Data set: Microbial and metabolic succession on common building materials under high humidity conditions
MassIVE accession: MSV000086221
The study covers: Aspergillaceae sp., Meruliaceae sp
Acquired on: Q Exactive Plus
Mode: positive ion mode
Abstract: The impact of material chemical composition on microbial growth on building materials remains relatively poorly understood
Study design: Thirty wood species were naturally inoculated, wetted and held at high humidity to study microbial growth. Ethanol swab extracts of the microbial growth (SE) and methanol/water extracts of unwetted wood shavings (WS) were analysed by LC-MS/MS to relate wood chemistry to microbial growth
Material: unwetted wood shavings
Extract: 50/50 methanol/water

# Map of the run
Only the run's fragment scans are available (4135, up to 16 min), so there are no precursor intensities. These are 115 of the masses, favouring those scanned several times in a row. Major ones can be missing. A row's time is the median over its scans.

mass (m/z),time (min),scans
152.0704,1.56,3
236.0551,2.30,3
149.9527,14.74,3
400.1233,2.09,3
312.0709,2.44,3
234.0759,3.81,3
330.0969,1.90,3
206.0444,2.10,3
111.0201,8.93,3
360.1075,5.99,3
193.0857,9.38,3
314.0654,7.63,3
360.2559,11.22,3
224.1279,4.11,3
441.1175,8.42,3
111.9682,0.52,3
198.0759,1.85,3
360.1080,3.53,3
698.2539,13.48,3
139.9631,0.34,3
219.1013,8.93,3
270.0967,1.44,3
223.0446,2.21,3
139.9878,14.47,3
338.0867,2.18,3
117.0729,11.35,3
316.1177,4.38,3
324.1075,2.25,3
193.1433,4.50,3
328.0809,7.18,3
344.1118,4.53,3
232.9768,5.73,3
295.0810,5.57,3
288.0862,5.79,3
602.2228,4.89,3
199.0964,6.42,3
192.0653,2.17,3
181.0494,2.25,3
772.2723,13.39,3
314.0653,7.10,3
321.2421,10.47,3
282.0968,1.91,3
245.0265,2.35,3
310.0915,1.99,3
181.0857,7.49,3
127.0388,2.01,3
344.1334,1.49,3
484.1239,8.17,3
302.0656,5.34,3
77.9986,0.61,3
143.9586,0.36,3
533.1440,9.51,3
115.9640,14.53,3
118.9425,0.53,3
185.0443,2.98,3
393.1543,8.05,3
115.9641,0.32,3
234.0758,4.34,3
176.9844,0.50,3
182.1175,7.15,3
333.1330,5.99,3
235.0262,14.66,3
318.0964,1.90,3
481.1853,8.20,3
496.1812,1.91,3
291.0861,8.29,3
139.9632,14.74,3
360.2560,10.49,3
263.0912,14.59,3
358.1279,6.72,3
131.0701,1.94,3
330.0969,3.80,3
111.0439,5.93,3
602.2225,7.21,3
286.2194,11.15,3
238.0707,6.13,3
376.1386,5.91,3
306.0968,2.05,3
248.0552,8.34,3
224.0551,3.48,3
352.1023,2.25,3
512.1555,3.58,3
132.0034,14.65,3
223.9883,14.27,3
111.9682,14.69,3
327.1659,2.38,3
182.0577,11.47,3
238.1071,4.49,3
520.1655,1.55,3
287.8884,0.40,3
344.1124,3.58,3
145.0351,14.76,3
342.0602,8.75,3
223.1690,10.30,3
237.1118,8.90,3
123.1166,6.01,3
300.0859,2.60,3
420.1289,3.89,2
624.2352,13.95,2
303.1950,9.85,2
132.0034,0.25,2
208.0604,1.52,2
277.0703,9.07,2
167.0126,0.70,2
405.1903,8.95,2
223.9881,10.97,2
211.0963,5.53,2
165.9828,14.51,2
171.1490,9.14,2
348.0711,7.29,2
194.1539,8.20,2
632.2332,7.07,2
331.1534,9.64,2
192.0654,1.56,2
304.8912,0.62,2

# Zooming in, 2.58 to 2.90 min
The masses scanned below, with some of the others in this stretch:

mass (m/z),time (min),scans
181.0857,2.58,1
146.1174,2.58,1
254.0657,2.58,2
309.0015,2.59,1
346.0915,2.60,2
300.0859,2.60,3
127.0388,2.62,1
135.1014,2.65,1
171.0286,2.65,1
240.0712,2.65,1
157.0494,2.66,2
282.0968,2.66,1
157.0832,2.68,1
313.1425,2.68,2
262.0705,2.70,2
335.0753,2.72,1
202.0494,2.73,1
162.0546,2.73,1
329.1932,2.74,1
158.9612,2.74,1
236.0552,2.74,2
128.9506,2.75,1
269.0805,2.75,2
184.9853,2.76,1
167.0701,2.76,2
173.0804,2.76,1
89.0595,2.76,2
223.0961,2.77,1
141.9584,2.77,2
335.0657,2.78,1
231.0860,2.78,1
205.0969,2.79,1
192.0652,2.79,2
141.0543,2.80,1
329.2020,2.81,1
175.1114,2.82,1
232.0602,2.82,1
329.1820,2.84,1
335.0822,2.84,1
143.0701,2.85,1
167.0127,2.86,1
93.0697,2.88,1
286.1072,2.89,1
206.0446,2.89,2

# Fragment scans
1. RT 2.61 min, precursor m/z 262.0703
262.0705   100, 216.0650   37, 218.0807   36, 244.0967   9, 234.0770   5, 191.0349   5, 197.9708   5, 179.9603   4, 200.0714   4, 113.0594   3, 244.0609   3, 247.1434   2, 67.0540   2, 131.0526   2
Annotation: C13H12NO5+; most likely C13H11NO5 as [M+H]+. No structure assigned.
Assigned peaks: 262.0705 C13H12NO5+ precursor; 244.0609 C13H10NO4+ (H2O lost); 234.0770 C12H12NO4+ (CO lost); 218.0807 C12H12NO3+ (CO2 lost); 216.0650 C12H10NO3+ (CH2O2 lost); 200.0714 C12H10NO2+ (CH2O3 lost); 67.0540 C5H7+ (C8H5NO5 lost)

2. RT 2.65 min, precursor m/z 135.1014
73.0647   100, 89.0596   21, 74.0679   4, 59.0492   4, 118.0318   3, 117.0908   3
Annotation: Ion formula C6H15O3+; adduct and structure open. Likely class: Organooxygen compounds.
Assigned peaks: 89.0596 C4H9O2+ (C2H6O lost); 73.0647 C4H9O+ (C2H6O2 lost); 59.0492 C3H7O+ (C3H8O2 lost)

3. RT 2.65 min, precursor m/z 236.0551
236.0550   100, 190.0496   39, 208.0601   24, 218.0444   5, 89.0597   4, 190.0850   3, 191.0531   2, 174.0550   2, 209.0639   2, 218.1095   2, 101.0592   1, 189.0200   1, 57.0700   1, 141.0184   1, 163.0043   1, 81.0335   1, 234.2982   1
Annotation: C11H10NO5+; most likely C11H9NO5 as [M+H]+. No structure assigned.
Assigned peaks: 236.0550 C11H10NO5+ precursor; 218.0444 C11H8NO4+ (H2O lost); 208.0601 C10H10NO4+ (CO lost); 190.0496 C10H8NO3+ (CH2O2 lost); 174.0550 C10H8NO2+ (CH2O3 lost)

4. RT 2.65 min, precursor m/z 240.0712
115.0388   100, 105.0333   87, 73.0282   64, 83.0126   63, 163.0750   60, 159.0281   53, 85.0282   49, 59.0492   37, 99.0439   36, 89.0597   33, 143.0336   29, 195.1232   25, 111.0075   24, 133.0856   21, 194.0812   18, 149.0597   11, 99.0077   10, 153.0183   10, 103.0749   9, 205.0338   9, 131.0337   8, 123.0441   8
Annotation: Tentative composition C7H14NO8+.
Assigned peaks: 205.0338 C7H9O7+ (H2O + NH3 lost); 159.0281 C6H7O5+; 143.0336 C6H7O4+; 133.0856 C6H13O3+ (CHNO5 lost); 131.0337 C5H7O4+ (C2H7NO4 lost); 115.0388 C5H7O3+ (C2H7NO5 lost); 111.0075 C5H3O3+; 103.0749 C5H11O2+ (C2H3NO6 lost); 99.0439 C5H7O2+ (C2H7NO6 lost); 99.0077 C4H3O3+; 89.0597 C4H9O2+ (C3H5NO6 lost); 85.0282 C4H5O2+ (C3H9NO6 lost); 83.0126 C4H3O2+; 73.0282 C3H5O2+ (C4H9NO6 lost); 59.0492 C3H7O+ (C4H7NO7 lost)

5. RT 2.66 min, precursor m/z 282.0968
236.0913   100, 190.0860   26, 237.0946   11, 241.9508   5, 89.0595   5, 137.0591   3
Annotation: C13H16NO6+; most likely C13H15NO6 as [M+H]+. No structure assigned.
Assigned peaks: 236.0913 C12H14NO4+ (CH2O2 lost); 190.0860 C11H12NO2+ (C2H4O4 lost); 89.0595 C4H9O2+ (C9H7NO4 lost)

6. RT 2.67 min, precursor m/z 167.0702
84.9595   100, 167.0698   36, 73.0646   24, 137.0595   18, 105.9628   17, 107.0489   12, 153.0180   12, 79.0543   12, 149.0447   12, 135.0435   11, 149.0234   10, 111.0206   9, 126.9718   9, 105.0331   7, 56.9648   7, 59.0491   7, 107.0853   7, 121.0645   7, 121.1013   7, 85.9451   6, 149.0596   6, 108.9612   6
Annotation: Ion formula C9H11O3+; adduct and structure open. May be an in-source fragment. Much of the strong signal is not assigned to this ion.

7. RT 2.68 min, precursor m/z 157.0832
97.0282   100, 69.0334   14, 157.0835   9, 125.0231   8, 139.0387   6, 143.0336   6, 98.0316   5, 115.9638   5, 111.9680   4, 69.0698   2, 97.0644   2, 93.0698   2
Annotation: Tentative composition C6H14NaO3+. This scan alone may not settle the call. Much of the strong signal is not assigned to this ion.

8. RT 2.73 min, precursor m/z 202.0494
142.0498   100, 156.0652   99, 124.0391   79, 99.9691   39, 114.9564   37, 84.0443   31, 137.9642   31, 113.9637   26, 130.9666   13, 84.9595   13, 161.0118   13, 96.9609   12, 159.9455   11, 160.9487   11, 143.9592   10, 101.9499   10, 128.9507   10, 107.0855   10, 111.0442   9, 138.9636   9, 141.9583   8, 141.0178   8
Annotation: Small ions: 124.0391 C6H6NO2+, 111.0442 C6H7O2+.

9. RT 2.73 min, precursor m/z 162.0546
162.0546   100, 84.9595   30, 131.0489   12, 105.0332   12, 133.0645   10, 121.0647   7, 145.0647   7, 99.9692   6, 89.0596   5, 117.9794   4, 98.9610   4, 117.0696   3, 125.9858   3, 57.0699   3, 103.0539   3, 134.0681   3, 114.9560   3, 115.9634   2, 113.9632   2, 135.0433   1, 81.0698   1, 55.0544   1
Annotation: Tentative composition C9H8NO2+. This spectrum alone may not be enough to confirm it.

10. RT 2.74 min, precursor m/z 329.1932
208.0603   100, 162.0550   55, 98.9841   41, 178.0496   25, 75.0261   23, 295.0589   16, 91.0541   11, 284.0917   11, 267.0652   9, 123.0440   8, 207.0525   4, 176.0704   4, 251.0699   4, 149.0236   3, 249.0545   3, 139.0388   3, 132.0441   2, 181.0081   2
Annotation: Small ions: 123.0440 C7H7O2+, 91.0541 C7H7+.

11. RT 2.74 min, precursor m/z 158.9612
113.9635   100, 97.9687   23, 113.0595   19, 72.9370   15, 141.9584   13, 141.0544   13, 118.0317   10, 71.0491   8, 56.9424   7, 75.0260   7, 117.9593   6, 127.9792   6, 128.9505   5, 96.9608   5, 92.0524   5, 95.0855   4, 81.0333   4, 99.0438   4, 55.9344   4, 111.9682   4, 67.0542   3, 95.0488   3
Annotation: Reads as inorganic or metal-containing ion.

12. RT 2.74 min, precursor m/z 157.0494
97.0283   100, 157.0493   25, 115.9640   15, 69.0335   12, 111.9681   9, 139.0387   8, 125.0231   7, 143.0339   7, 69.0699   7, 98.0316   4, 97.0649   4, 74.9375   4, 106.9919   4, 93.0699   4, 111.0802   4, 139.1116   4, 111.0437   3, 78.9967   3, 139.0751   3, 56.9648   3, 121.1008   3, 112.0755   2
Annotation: C7H9O4+; most likely C7H8O4 as [M+H]+. No structure assigned.
Assigned peaks: 157.0493 C7H9O4+ precursor; 143.0339 C6H7O4+ (CH2 lost); 139.0387 C7H7O3+ (H2O lost); 125.0231 C6H5O3+ (CH4O lost); 97.0283 C5H5O2+ (C2H4O2 lost); 69.0699 C5H9+ (C2O4 lost); 69.0335 C4H5O+ (C3H4O3 lost)

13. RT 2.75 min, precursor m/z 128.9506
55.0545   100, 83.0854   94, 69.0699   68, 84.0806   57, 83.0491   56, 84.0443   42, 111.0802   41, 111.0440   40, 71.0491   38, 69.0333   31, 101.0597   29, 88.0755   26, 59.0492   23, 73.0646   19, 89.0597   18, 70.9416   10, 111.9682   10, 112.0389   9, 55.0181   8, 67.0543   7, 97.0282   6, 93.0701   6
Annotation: Not annotated.

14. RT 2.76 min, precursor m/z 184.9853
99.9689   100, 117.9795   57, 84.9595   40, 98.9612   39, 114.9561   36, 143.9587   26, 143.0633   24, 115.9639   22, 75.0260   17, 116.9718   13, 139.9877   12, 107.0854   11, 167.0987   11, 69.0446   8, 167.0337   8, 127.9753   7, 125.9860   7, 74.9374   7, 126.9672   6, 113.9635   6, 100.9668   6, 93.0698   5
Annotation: Reads as inorganic or metal-containing ion.

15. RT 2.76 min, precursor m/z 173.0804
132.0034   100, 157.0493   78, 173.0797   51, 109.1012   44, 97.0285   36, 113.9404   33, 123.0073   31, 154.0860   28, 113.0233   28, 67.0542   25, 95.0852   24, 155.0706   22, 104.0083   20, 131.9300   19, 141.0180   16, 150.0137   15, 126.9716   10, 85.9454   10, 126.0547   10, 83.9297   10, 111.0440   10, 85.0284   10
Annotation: Tentative composition C8H13O4+. This scan alone may not settle the call.

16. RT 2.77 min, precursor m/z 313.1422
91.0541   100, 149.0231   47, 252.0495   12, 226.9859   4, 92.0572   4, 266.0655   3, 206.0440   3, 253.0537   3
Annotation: [M+H]+ of C19H20O4: Benzyl butyl phthalate, CCCCOC(=O)c1ccccc1C(=O)OCc1ccccc1, or an isomer much like it. Likely class: Benzene and substituted derivatives.
Ranked candidates for C19H20O4 [M+H]+: Benzyl butyl phthalate, CCCCOC(=O)c1ccccc1C(=O)OCc1ccccc1 0.47; not listed 0.53
Assigned peaks: 149.0231 C8H5O3+ (C11H16O lost); 91.0541 C7H7+

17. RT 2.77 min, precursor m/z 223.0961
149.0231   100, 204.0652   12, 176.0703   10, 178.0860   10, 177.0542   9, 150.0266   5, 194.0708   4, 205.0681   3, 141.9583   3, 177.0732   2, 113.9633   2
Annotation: [M+H]+ of C12H14O4, probably Diethyl phthalate, CCOC(=O)c1ccccc1C(=O)OCC. Likely class: Benzene and substituted derivatives. This scan alone may not settle the call.
Ranked candidates for C12H14O4 [M+H]+: Diethyl phthalate, CCOC(=O)c1ccccc1C(=O)OCC 0.89; not listed 0.11
Assigned peaks: 177.0542 C10H9O3+ (C2H6O lost); 149.0231 C8H5O3+ (C4H10O lost)

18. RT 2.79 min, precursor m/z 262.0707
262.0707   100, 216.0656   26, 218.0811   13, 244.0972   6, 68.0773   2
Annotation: Ion formula C13H12NO5+; adduct and structure open.
Assigned peaks: 262.0707 C13H12NO5+ precursor; 218.0811 C12H12NO3+ (CO2 lost); 216.0656 C12H10NO3+ (CH2O2 lost)

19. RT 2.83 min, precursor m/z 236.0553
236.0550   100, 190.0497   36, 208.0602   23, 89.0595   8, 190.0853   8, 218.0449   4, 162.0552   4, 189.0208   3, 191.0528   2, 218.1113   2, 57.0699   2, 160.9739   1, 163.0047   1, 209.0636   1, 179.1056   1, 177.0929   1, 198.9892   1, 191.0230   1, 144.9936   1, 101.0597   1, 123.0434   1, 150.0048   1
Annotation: C11H10NO5+; most likely C11H9NO5 as [M+H]+. No structure assigned.
Assigned peaks: 236.0550 C11H10NO5+ precursor; 218.0449 C11H8NO4+ (H2O lost); 208.0602 C10H10NO4+ (CO lost); 190.0497 C10H8NO3+ (CH2O2 lost); 162.0552 C9H8NO2+ (C2H2O3 lost)

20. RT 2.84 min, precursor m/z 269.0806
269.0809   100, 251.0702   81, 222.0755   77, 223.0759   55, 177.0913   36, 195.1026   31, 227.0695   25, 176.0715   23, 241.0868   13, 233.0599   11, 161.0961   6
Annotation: Ion formula C16H13O4+; adduct and structure open.
Assigned peaks: 269.0809 C16H13O4+ precursor; 251.0702 C16H11O3+ (H2O lost); 241.0868 C15H13O3+ (CO lost); 233.0599 C16H9O2+ (2 H2O lost); 227.0695 C14H11O3+ (C2H2O lost); 223.0759 C15H11O2+ (CH2O2 lost)

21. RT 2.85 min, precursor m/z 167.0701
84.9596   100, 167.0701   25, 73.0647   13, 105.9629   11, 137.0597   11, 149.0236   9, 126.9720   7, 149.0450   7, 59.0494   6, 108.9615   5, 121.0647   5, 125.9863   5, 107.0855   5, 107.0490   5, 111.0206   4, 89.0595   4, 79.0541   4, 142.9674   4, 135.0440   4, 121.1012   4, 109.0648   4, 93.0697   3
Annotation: C9H11O3+; most likely C9H10O3 as [M+H]+. No structure assigned. Much of the strong signal is not assigned to this ion.

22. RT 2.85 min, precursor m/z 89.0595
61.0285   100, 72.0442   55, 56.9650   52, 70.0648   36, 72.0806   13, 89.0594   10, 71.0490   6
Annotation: Mass differences fit C2H4 to 61.0285. Small ions: 71.0490 C4H7O+, 61.0285 C2H5O2+.

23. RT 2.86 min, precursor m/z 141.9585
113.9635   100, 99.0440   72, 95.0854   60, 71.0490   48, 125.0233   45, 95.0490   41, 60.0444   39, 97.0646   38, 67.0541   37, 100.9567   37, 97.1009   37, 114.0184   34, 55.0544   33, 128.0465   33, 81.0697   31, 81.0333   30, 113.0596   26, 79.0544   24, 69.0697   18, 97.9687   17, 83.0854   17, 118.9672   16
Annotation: Reads as iron adduct ion (FeC3H4NO2+).

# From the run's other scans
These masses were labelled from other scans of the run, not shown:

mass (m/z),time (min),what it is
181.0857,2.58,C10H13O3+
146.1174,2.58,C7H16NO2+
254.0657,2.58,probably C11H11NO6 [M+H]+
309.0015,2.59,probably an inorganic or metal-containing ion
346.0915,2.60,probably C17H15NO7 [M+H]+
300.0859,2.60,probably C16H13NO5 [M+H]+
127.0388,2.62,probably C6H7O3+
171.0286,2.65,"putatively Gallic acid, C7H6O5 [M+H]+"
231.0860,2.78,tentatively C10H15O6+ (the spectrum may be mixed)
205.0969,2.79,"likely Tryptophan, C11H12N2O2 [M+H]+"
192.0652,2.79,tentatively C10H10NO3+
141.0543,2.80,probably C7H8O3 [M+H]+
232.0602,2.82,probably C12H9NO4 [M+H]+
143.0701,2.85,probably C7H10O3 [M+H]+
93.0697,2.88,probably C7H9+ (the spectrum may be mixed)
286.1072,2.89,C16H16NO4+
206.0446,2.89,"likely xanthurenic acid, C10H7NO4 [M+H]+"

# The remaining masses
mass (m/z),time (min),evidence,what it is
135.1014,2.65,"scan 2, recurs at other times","C6H15O3+ (perhaps background, or a peak's tail)"
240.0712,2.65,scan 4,tentatively C7H14NO8+
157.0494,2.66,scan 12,probably C7H8O4 [M+H]+
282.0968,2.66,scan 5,probably C13H15NO6 [M+H]+
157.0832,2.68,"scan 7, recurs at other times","tentatively C6H14NaO3+ (the spectrum may be mixed) (perhaps background, or a peak's tail)"
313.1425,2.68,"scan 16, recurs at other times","Benzyl butyl phthalate or an isomer, C19H20O4 [M+H]+, usually a lab contaminant (perhaps background, or a peak's tail)"
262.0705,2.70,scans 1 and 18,probably C13H11NO5 [M+H]+
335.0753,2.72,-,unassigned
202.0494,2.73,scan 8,unassigned
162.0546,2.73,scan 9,tentatively C9H8NO2+
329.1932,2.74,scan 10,unassigned
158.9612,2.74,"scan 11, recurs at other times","probably an inorganic or metal-containing ion (perhaps background, or a peak's tail)"
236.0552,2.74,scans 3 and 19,probably C11H9NO5 [M+H]+
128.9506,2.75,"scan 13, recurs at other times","unassigned (perhaps background, or a peak's tail)"
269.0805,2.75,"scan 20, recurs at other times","C16H13O4+ (perhaps background, or a peak's tail)"
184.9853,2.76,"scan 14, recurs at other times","probably an inorganic or metal-containing ion (perhaps background, or a peak's tail)"
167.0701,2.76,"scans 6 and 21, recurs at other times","probably C9H10O3 [M+H]+ (the spectrum may be mixed) (perhaps background, or a peak's tail)"
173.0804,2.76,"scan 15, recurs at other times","tentatively C8H13O4+ (perhaps background, or a peak's tail)"
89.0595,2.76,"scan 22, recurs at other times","unassigned (perhaps background, or a peak's tail)"
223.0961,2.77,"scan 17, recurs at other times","likely Diethyl phthalate, C12H14O4 [M+H]+, usually a lab contaminant (perhaps background, or a peak's tail)"
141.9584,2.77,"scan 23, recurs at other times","probably an iron adduct ion (perhaps background, or a peak's tail)"
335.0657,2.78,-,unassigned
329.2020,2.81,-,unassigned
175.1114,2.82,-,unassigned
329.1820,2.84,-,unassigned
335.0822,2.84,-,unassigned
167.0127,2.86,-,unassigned